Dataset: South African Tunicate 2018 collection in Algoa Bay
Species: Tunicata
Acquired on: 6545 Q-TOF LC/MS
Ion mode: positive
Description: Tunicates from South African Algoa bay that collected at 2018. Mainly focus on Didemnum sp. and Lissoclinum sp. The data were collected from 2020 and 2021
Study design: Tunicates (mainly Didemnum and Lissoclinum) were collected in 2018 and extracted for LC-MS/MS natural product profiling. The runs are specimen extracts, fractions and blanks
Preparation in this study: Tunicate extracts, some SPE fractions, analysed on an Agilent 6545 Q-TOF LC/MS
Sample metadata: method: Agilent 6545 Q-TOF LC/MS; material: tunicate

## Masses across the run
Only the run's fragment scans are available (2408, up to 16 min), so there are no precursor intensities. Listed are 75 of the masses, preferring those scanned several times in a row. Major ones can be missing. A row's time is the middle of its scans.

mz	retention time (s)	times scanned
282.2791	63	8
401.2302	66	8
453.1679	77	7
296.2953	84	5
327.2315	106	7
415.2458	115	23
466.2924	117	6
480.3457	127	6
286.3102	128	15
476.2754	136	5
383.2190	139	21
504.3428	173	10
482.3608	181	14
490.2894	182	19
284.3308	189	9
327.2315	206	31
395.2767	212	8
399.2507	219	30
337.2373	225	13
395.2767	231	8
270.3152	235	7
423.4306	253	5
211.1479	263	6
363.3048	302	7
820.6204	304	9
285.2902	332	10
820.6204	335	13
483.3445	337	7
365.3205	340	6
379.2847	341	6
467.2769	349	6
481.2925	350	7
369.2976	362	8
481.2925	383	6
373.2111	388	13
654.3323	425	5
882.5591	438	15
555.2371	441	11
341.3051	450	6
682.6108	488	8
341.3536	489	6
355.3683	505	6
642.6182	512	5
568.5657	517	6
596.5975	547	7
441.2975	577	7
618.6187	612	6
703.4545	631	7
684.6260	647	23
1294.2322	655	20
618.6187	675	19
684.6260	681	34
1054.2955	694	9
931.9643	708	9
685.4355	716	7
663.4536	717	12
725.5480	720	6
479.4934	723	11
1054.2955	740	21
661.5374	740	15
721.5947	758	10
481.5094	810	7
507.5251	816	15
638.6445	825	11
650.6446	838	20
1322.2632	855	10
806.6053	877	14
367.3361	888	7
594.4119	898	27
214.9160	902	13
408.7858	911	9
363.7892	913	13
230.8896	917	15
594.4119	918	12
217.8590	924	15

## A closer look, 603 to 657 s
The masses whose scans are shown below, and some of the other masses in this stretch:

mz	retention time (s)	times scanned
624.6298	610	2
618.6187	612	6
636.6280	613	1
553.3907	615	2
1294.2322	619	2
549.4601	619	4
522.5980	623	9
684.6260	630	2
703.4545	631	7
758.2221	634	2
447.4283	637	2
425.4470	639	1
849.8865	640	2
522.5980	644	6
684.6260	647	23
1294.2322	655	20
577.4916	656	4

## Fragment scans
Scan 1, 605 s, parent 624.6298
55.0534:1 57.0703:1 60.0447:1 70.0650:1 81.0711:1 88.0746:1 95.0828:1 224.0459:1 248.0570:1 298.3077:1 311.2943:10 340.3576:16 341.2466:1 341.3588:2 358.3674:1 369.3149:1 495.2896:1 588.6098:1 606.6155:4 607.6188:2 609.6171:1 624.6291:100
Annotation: C40H82NO3+; most likely C40H81NO3 as [M+H]+. No structure assigned.
Peak assignments: 57.0703 = C4H9+; 60.0447 = C2H6NO+; 70.0650 = C4H8N+; 311.2943 = C20H39O2+; 340.3576 = C22H46NO+; 358.3674 = C22H48NO2+; 606.6155 = C40H80NO2+; 624.6291 = C40H82NO3+ (precursor)

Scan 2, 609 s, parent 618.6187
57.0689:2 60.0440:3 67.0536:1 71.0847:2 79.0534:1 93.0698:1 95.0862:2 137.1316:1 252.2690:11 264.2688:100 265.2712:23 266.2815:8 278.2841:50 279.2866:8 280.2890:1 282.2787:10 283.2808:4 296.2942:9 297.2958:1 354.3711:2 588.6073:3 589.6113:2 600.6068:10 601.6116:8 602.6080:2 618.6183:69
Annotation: Lipid: Cer 41:1;O2 (C41H81NO3, [M+H-H2O]+).
Peak assignments: 252.2690 = C17H34N+; 264.2688 = C18H34N+; 278.2841 = C19H36N+; 282.2787 = C18H36NO+; 296.2942 = C19H38NO+; 600.6068 = C41H78NO+; 618.6183 = C41H80NO2+ (precursor)

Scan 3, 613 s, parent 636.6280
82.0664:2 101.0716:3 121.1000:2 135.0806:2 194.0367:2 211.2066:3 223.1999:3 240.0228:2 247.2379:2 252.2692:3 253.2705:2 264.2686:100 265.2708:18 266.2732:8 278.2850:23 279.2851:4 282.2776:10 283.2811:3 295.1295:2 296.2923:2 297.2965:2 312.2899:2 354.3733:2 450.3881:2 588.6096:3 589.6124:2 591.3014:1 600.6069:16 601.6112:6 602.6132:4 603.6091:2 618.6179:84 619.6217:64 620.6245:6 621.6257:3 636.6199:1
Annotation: Appears at about the same time as scan 2, and together they fit one molecule, C41H81NO3, as [M+H-H2O]+ there and [M+H]+ here. ceramide; Cer 18:1;O2/23:0; C41H81NO3; [M+H]+. Double-bond positions are not determined.
Peak assignments: 264.2686 = C18H34N+; 278.2850 = C19H36N+; 282.2776 = C18H36NO+; 600.6069 = C41H78NO+; 618.6179 = C41H80NO2+

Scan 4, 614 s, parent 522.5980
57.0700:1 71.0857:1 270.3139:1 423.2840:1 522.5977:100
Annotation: C36H76N+; most likely C36H75N as [M+H]+. No structure assigned. Class: Organonitrogen compounds.
Peak assignments: 57.0700 = C4H9+; 71.0857 = C5H11+; 270.3139 = C18H40N+; 522.5977 = C36H76N+ (precursor)

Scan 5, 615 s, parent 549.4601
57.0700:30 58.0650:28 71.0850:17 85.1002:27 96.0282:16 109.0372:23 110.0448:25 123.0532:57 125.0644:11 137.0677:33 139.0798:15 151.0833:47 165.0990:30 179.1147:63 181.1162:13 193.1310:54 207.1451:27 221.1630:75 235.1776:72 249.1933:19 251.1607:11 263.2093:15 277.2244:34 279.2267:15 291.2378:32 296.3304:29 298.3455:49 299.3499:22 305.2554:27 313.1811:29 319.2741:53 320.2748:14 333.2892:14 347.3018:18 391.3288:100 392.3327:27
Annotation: Fragments with one fitting formula: 85.1002 C6H13+, 71.0850 C5H11+, 58.0650 C3H8N+, 57.0700 C4H9+. No formula scored well. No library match.

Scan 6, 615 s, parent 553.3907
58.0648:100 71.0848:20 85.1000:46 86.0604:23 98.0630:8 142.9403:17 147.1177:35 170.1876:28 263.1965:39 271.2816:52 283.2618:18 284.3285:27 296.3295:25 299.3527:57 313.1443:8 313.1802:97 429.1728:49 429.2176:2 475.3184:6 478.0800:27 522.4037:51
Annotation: Tentative composition C30H58NaO5S+. This scan alone may not settle the call. Much of the strong signal is not assigned to this ion.

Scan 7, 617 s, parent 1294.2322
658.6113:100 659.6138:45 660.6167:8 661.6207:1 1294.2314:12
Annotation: Tentative composition C82H162N2NaO6+. Much of the strong signal is not assigned to this ion.

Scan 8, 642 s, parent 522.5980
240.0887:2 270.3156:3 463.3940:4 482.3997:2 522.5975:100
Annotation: Tentative composition C36H76N+.

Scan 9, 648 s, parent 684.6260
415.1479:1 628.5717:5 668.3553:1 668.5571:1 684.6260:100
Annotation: Likely inorganic or metal-containing ion.

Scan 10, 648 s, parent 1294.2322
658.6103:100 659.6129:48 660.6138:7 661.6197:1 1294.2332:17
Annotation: Tentative composition C82H162N2NaO6+. Much of the strong signal is not assigned to this ion.

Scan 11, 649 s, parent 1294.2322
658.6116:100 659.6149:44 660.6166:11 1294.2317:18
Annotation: Tentative composition C82H162N2NaO6+. Much of the strong signal is not assigned to this ion.

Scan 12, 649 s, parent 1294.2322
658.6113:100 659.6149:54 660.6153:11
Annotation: Tentative composition C82H162N2NaO6+. Much of the strong signal is not assigned to this ion.

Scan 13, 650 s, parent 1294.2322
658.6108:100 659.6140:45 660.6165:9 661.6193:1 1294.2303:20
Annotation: Tentative composition C82H162N2NaO6+. Much of the strong signal is not assigned to this ion.

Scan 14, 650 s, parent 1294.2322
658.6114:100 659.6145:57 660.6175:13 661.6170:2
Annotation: Tentative composition C82H162N2NaO6+. Much of the strong signal is not assigned to this ion.

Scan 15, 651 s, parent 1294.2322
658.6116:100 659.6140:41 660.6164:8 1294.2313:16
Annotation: Tentative composition C82H162N2NaO6+. Much of the strong signal is not assigned to this ion.

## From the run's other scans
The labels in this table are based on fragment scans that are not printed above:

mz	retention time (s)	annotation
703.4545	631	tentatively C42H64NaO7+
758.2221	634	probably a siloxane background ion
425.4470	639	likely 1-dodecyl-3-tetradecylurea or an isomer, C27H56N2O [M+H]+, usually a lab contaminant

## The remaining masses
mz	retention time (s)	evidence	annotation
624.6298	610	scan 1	probably C40H81NO3 [M+H]+
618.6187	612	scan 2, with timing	probably [M+H-H2O]+ of the molecule that gives 636.6280 (Cer 18:1;O2/23:0)
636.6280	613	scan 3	Cer 18:1;O2/23:0, C41H81NO3 [M+H]+
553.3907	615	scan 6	tentatively C30H58NaO5S+ (the spectrum may be mixed)
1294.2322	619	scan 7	tentatively C82H162N2NaO6+ (the spectrum may be mixed)
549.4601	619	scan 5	unlabelled
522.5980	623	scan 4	probably C36H75N [M+H]+
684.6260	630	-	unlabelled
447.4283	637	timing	probably [M+Na]+ of the molecule that gives 425.4470 (likely 1-dodecyl-3-tetradecylurea or an isomer), usually a lab contaminant
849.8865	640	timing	probably [2M+H]+ of the molecule that gives 425.4470 (likely 1-dodecyl-3-tetradecylurea or an isomer), usually a lab contaminant
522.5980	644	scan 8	tentatively C36H76N+
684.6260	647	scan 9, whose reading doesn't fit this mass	unlabelled
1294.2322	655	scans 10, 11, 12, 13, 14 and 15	tentatively C82H162N2NaO6+ (the spectrum may be mixed)
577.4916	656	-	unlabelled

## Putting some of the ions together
- At 613 s, 2 masses probably come from one molecule, Cer 18:1;O2/23:0 (C41H81NO3): 636.6280 [M+H]+ and 618.6187 [M+H-H2O]+.
- At 639 s, 3 masses probably come from one molecule, likely 1-dodecyl-3-tetradecylurea or an isomer (C27H56N2O), usually a lab contaminant: 425.4470 [M+H]+, 447.4283 [M+Na]+ and 849.8865 [2M+H]+.